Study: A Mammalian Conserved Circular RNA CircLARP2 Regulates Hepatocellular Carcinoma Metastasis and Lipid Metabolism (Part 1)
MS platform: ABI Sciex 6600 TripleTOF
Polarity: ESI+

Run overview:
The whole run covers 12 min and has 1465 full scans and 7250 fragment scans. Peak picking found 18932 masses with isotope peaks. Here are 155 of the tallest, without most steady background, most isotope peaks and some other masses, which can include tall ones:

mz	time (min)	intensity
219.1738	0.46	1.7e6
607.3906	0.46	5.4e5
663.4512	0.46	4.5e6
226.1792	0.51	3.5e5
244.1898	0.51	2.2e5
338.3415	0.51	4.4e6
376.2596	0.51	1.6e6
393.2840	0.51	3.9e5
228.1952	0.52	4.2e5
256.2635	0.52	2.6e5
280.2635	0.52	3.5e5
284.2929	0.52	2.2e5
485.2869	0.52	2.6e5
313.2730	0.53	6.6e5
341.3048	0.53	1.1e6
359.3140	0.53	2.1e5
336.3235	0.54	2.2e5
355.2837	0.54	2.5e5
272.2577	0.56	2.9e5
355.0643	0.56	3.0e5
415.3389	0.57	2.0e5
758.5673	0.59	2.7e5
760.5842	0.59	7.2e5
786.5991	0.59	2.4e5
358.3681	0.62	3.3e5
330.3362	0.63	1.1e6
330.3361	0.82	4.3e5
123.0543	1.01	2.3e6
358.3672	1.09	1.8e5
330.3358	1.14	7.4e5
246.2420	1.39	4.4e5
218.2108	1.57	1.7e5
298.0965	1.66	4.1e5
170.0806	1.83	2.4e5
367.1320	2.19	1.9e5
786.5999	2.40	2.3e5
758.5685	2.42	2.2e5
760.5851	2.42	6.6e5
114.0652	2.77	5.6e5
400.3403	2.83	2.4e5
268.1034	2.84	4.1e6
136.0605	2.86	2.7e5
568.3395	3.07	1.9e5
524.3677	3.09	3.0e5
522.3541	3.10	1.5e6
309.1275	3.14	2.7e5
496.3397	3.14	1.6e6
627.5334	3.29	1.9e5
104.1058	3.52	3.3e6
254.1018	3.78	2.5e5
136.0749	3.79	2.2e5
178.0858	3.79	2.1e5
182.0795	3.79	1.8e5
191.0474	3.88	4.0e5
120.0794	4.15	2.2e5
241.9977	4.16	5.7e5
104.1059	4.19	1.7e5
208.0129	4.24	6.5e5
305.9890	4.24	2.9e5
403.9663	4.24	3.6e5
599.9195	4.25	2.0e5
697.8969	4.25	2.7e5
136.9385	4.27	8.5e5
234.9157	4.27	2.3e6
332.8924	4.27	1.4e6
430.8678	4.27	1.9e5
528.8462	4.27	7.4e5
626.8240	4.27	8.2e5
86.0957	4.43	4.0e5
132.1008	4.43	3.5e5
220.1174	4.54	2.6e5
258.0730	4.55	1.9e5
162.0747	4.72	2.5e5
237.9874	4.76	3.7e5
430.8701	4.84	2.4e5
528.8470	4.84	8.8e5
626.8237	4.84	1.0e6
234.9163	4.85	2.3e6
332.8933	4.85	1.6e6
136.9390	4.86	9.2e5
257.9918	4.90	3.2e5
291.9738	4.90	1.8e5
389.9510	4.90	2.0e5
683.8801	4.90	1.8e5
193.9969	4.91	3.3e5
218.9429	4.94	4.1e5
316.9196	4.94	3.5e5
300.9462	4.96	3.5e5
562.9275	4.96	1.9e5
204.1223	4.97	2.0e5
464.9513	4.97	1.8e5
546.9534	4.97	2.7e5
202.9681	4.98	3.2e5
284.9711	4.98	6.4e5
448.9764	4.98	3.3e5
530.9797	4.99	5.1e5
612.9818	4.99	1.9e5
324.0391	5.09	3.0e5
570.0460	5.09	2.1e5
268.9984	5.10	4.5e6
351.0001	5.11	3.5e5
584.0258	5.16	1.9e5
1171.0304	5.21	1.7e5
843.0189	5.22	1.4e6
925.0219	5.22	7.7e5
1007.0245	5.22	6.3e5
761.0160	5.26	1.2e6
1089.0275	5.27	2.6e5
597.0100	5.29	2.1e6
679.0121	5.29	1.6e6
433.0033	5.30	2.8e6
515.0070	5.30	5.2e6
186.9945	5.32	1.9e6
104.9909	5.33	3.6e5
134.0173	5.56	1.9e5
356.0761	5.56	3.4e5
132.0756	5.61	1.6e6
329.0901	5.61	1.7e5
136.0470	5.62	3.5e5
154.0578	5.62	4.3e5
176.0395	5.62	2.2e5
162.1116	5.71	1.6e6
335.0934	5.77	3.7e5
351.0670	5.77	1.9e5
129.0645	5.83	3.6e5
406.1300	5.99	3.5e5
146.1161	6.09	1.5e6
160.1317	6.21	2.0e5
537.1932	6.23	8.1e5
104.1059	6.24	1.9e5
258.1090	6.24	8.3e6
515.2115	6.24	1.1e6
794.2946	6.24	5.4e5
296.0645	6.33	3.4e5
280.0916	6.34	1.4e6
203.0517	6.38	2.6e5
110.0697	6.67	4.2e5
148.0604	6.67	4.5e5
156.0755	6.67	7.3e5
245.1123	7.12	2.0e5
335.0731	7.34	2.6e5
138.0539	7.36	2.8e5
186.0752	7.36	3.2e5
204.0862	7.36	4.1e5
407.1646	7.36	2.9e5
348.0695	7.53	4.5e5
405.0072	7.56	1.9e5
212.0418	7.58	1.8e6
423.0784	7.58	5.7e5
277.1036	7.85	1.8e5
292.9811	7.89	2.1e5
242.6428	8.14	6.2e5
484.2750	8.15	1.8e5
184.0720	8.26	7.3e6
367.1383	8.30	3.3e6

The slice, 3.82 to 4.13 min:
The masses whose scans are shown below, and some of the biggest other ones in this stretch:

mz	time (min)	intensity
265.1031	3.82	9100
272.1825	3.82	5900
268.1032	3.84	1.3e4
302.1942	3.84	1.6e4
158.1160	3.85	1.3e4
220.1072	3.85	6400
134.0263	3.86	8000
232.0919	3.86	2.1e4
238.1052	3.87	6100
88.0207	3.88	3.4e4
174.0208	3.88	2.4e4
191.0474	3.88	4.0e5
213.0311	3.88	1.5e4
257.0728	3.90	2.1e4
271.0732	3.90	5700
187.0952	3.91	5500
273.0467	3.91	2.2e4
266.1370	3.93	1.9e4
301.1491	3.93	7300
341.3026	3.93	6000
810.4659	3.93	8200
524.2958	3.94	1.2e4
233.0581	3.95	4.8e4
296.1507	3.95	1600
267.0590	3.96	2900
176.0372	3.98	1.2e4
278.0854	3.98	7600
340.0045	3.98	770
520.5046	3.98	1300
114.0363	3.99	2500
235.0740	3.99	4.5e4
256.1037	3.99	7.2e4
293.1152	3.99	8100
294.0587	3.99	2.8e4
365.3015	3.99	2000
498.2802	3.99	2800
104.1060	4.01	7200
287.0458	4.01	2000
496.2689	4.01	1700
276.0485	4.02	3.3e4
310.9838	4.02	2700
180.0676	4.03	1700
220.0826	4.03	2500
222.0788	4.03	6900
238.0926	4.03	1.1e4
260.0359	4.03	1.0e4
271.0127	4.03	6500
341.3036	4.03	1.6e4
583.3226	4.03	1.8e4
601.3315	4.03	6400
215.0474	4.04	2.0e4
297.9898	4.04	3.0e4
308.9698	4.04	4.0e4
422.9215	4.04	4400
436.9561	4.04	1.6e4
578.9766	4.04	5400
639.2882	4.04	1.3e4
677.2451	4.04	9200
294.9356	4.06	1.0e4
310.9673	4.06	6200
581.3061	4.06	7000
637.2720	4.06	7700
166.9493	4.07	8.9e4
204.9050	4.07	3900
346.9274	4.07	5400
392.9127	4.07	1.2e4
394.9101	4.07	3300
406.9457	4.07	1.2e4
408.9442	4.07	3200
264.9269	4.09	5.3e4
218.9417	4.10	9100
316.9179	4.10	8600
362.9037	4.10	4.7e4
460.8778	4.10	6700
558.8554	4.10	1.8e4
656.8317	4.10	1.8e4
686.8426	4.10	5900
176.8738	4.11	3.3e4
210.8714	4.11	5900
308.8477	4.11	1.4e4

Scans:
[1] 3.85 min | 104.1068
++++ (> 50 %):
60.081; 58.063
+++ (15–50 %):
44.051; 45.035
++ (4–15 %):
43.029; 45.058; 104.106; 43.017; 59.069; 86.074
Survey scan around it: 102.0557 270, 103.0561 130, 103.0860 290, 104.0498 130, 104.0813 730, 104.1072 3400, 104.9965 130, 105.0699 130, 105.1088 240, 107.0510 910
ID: C5H14NO, seen as [M]+. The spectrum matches Choline, C[N+](C)(C)CCO (MSI level 2).
Assigned peaks:
43.017: C2H3O+
60.081: C3H10N+ protonated trimethylamine
104.106: C5H14NO+ precursor

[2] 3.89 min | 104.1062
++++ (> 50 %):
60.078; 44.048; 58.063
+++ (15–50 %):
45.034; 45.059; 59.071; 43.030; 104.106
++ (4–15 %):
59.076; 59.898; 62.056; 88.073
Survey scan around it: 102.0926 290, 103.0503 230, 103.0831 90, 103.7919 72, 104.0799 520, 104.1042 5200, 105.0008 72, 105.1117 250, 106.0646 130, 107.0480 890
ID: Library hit: Choline; C5H14NO; [M]+; C[N+](C)(C)CCO. Isomers are not excluded.
Assigned peaks:
44.048: C2H6N+ loss of C3H8O
45.034: C2H5O+ loss of C3H9N
104.106: C5H14NO+ precursor

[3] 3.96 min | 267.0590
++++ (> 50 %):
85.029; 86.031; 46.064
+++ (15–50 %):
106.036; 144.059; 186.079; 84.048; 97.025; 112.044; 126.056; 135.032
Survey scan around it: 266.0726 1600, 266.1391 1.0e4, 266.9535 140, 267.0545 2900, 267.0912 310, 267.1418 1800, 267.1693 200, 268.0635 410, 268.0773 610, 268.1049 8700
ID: Small ions: 85.029 C4H5O2+, 46.064 C2H8N+.

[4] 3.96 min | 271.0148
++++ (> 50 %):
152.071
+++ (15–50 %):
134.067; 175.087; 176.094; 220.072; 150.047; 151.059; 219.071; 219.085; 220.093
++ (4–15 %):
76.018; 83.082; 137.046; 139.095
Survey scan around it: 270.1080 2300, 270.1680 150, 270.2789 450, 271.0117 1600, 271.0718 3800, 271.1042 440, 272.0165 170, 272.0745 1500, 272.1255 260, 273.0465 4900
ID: Tentative composition C8H12KN2O4S+. Another ion of the same compound would help confirm this. Much of the strong signal is not assigned to this ion.

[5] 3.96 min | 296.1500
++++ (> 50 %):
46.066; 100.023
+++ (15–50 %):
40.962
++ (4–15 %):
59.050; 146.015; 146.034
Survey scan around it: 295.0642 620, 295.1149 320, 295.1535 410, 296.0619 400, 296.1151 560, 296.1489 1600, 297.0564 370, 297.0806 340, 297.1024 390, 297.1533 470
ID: Small ions: 59.050 C3H7O+, 46.066 C2H8N+.

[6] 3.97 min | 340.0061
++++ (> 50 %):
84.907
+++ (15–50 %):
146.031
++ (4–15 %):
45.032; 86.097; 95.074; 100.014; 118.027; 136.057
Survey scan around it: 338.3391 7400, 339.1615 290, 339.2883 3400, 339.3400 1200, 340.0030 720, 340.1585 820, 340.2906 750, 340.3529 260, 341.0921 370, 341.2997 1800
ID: Small ions: 86.097 C5H12N+, 45.032 C2H5O+. The spectrum may be mixed.

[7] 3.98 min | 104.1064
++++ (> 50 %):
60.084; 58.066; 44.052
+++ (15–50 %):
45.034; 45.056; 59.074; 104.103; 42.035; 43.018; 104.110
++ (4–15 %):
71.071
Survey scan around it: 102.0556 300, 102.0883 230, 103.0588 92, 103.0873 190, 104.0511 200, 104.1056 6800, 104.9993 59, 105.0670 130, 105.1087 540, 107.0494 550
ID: Level 2: Choline | C5H14NO | [M]+ | C[N+](C)(C)CCO No standard was run, so an isomer is possible.
Assigned peaks:
42.035: C2H4N+
43.018: C2H3O+
45.034: C2H5O+ loss of C3H9N
58.066: C3H8N+ dimethyliminium

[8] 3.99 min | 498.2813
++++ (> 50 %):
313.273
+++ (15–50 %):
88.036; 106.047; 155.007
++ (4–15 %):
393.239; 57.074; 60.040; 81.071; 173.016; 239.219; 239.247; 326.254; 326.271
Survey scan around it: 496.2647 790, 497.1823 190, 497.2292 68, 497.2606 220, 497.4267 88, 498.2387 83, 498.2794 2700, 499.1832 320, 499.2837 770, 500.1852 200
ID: Composition C22H45NO9P+; not identified further.
Assigned peaks:
81.071: C6H9+
313.273: C19H37O3+
326.271: C19H36NO3+
393.239: C19H38O6P+

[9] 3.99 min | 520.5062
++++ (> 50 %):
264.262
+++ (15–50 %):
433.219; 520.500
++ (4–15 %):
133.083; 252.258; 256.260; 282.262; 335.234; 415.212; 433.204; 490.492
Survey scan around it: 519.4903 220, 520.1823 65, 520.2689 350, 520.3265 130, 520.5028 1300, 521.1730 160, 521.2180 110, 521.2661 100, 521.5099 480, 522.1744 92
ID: Tentative composition C34H66NO2+. Much of the strong signal is not assigned to this ion.

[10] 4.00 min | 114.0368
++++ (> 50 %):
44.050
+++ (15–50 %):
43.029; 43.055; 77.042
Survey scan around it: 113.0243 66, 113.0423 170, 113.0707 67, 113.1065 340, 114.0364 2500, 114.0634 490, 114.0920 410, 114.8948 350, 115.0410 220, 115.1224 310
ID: Tentative composition C5H8NS+.
Candidates for C5H7NS [M+H]+, with the chance of each:
2,4-dimethylthiazole, Cc1csc(C)n1 (0.26)
something else (0.74)
Assigned peaks:
43.055: C3H7+ loss of C2HNS
44.050: C2H6N+ loss of C3H2S

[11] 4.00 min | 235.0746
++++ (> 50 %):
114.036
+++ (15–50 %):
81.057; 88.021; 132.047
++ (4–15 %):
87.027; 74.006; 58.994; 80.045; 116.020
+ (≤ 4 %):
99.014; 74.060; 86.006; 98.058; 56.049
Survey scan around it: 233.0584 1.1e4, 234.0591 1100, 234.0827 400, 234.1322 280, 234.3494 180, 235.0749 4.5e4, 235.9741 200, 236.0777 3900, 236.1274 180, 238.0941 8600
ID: C8H15N2O4S+; most likely C8H14N2O4S as [M+H]+. No structure assigned. Likely class: Carboxylic acids and derivatives.
Assigned peaks:
58.994: C2H3S+
74.006: C2H4NS+
87.027: C4H7S+
88.021: C3H6NS+
114.036: C5H8NS+
132.047: C5H10NOS+

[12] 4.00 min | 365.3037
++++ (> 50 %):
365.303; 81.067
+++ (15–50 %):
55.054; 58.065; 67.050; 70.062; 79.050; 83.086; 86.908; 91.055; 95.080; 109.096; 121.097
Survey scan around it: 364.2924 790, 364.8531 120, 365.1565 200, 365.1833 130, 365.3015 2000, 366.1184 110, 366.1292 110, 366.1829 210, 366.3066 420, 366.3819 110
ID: Tentative composition C23H41O3+. A better scan would help confirm this. Much of the strong signal is not assigned to this ion.

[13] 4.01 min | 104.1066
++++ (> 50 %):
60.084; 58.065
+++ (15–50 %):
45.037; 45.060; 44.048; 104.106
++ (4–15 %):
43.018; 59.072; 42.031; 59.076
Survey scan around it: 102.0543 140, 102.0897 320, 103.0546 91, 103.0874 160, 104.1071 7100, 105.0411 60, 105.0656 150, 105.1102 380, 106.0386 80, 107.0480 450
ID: Level 2: Choline | C5H14NO | [M]+ | C[N+](C)(C)CCO.
Assigned peaks:
43.018: C2H3O+
44.048: C2H6N+ loss of C3H8O
58.065: C3H8N+ dimethyliminium
104.106: C5H14NO+ precursor

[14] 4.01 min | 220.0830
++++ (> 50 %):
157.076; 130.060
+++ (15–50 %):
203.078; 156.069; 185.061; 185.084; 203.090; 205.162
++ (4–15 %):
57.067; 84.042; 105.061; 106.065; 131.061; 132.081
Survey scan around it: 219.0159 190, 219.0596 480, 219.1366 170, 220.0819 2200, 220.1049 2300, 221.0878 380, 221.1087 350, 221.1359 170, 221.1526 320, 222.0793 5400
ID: Composition C9H10N5O2+; not identified further. Another ion of the same compound would help confirm this. Much of the strong signal is not assigned to this ion. The spectrum may be mixed.

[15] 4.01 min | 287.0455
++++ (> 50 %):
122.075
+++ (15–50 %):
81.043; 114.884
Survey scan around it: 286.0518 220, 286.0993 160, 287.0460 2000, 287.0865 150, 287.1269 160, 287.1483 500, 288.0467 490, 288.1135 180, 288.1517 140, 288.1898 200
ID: Tentative composition C9H16KN2O4S+. Another ion of the same compound would help confirm this.

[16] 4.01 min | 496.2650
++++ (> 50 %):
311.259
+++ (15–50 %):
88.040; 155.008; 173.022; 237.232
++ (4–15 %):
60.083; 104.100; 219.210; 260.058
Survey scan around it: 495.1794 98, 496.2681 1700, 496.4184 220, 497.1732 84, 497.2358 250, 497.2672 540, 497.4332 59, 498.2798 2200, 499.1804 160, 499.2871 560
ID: Probably LPS 16:1, C22H42NO9P, as [M+H]+.
Assigned peaks:
88.040: C3H6NO2+
219.210: C16H27+
311.259: C19H35O3+

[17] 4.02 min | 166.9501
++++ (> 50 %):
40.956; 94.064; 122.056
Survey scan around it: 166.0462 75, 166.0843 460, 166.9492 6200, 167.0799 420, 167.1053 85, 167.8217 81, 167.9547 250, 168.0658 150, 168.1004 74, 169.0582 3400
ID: Tentative composition C4HNaO4P+. May be an in-source fragment. Much of the strong signal is not assigned to this ion.

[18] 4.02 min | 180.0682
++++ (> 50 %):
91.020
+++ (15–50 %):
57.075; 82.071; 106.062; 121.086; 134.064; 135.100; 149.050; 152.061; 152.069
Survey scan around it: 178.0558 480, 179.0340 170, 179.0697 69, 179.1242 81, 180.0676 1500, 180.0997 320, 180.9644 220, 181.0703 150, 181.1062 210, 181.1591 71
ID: Tentatively Fudosteine, NC(CSCCCO)C(=O)O (C6H13NO3S, [M+H]+).
Assigned peaks:
91.020: C3H7OS+ loss of C3H7NO2
121.086: C5H13O3+ loss of CHNS
134.064: C5H12NOS+ loss of CH2O2

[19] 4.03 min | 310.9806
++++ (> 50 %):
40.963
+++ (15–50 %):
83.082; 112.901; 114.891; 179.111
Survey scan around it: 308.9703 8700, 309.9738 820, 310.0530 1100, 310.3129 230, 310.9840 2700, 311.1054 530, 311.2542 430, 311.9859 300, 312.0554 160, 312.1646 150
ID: Likely inorganic or metal-containing ion.

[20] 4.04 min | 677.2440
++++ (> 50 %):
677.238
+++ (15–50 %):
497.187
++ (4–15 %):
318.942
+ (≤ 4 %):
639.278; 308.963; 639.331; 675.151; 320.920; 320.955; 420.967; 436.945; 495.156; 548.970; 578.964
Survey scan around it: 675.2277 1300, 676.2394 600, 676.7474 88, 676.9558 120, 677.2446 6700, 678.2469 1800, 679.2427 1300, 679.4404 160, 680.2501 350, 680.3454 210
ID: Candidate ion formulas, none certain: C26H46O18P+, score 0.27; C30H47O13P2+, score 0.11.

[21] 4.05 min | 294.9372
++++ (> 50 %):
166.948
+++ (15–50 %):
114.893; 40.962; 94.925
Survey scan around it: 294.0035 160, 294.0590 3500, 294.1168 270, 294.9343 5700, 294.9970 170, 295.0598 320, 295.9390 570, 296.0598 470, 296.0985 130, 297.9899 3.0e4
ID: Likely salt cluster ion.

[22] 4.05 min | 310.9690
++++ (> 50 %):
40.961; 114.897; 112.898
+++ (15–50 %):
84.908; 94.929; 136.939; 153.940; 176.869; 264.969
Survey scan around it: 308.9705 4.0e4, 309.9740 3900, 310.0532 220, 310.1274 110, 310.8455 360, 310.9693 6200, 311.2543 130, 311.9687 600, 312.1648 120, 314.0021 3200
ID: Likely inorganic or metal-containing ion.

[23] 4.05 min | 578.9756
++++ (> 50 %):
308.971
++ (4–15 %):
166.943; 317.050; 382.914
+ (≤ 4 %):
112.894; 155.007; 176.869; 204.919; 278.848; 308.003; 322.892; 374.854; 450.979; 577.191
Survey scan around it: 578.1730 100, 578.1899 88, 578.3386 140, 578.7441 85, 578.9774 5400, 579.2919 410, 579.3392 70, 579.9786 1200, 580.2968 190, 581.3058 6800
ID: Likely inorganic or metal-containing ion.

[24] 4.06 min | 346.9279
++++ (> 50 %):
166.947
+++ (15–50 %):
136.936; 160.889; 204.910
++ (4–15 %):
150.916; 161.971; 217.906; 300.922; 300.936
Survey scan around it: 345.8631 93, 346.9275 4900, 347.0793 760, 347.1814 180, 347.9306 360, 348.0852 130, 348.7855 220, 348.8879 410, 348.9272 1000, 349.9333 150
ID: Likely inorganic or metal-containing ion.

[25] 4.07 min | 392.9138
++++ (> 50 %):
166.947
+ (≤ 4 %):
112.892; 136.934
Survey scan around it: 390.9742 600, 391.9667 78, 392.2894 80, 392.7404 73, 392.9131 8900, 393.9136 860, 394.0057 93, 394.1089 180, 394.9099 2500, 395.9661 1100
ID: Likely inorganic or metal-containing ion.

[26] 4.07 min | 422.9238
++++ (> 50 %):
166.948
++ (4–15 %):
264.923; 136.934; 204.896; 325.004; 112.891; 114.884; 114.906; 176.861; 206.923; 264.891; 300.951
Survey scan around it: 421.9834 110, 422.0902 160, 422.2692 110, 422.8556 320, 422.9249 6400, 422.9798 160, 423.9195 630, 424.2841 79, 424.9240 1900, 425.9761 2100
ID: Likely inorganic or metal-containing ion.

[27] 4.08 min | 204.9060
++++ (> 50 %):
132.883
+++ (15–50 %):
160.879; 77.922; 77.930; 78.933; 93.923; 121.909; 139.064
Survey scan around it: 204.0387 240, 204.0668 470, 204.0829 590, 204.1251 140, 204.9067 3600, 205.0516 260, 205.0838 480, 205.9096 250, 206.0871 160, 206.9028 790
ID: Likely inorganic or metal-containing ion.

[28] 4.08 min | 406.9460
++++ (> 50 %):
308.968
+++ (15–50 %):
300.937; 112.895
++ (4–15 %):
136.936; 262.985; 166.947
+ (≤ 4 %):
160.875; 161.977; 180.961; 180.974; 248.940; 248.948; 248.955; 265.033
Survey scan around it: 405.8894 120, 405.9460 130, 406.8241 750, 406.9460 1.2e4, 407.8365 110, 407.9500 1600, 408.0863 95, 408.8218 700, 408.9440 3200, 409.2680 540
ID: Likely inorganic or metal-containing ion. A better scan would help confirm this.

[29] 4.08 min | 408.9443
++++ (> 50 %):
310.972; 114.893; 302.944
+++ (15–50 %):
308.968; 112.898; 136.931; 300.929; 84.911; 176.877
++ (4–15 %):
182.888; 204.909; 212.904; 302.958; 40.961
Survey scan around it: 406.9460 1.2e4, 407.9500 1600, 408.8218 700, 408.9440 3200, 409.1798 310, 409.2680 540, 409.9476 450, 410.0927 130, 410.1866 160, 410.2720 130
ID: Likely inorganic or metal-containing ion.

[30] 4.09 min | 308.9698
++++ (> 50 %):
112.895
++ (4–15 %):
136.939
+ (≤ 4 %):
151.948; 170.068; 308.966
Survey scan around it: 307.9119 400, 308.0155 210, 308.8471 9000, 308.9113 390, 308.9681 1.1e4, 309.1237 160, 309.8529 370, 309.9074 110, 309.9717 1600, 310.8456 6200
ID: Likely inorganic or metal-containing ion.

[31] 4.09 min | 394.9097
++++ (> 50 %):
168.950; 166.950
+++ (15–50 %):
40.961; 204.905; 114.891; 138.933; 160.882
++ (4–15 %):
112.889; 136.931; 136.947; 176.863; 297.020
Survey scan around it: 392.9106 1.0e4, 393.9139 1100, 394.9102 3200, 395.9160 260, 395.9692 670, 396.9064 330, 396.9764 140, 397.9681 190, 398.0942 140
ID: Likely inorganic or metal-containing ion.

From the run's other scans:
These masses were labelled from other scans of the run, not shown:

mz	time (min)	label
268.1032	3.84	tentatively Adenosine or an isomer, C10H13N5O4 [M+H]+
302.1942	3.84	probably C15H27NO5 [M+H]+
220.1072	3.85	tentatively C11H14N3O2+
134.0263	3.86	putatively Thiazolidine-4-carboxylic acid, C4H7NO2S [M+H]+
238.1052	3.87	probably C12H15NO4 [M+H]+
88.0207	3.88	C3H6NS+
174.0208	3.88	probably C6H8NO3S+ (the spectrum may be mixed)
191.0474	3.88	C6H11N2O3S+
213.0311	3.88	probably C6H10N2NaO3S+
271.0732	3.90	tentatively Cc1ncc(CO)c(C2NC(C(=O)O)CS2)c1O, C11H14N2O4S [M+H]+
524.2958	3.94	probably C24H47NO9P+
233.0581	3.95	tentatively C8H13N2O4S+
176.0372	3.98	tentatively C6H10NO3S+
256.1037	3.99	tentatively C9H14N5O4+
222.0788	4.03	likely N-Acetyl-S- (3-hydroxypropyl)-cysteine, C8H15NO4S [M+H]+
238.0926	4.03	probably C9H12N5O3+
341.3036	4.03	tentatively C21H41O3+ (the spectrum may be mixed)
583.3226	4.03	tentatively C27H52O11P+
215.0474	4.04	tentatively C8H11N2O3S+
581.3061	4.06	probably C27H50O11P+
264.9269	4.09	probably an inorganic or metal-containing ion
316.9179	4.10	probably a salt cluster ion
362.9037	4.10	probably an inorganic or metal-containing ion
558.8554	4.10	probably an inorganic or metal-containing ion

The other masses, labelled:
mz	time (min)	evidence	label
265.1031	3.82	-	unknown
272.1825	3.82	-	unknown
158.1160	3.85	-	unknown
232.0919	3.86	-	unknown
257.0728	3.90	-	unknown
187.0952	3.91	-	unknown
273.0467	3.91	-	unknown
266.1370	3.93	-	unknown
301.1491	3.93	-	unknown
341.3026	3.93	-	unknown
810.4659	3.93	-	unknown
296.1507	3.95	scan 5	unknown
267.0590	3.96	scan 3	unknown
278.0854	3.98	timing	probably [M+Na]+ of the molecule that gives 256.1037 (tentatively C9H13N5O4)
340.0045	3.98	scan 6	unknown
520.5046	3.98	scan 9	tentatively C34H66NO2+ (the spectrum may be mixed)
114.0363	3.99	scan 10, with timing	C5H8NS+, probably an in-source fragment of the molecule that gives 235.0740 (C8H14N2O4S)
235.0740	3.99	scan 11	probably C8H14N2O4S [M+H]+
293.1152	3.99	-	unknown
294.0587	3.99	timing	probably [M+K]+ of the molecule that gives 256.1037 (tentatively C9H13N5O4)
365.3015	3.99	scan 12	tentatively C23H41O3+ (the spectrum may be mixed)
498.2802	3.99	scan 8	C22H45NO9P+
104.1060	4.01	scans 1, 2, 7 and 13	putatively Choline, C5H14NO [M]+
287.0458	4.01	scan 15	tentatively C9H16KN2O4S+
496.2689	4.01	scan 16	likely LPS 16:1, C22H42NO9P [M+H]+
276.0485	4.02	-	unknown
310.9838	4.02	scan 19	probably an inorganic or metal-containing ion
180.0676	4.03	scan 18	tentatively Fudosteine, C6H13NO3S [M+H]+
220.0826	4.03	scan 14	probably C9H10N5O2+ (the spectrum may be mixed)
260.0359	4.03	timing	probably [M+K]+ of the molecule that gives 222.0788 (likely N-Acetyl-S- (3-hydroxypropyl)-cysteine)
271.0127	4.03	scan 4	tentatively C8H12KN2O4S+ (the spectrum may be mixed)
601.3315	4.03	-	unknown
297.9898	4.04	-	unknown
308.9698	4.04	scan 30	probably an inorganic or metal-containing ion
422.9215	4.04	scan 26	probably an inorganic or metal-containing ion
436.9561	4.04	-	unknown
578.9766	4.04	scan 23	probably an inorganic or metal-containing ion
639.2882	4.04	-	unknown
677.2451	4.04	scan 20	unknown
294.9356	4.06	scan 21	probably a salt cluster ion
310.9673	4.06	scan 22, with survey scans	probably an isotope peak of 308.9698
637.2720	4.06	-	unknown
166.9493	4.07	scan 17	tentatively C4HNaO4P+ (the spectrum may be mixed)
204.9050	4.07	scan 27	probably an inorganic or metal-containing ion
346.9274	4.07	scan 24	probably an inorganic or metal-containing ion
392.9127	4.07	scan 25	probably an inorganic or metal-containing ion
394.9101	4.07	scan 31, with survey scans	probably an isotope peak of 392.9127
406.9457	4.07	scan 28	probably an inorganic or metal-containing ion
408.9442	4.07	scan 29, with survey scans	probably an isotope peak of 406.9457
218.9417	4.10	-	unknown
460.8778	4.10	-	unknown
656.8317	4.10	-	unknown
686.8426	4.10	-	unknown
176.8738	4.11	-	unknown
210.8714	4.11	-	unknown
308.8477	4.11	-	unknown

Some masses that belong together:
- At 3.99 min, 2 masses probably come from one molecule, C8H14N2O4S: 235.0740 [M+H]+ and 114.0363 fragment.
- At 3.99 min, 3 masses probably come from one molecule, C9H13N5O4: 256.1037 [M+H]+, 278.0854 [M+Na]+ and 294.0587 [M+K]+.
- At 4.03 min, 2 masses probably come from one molecule, likely N-Acetyl-S- (3-hydroxypropyl)-cysteine (C8H15NO4S): 222.0788 [M+H]+ and 260.0359 [M+K]+.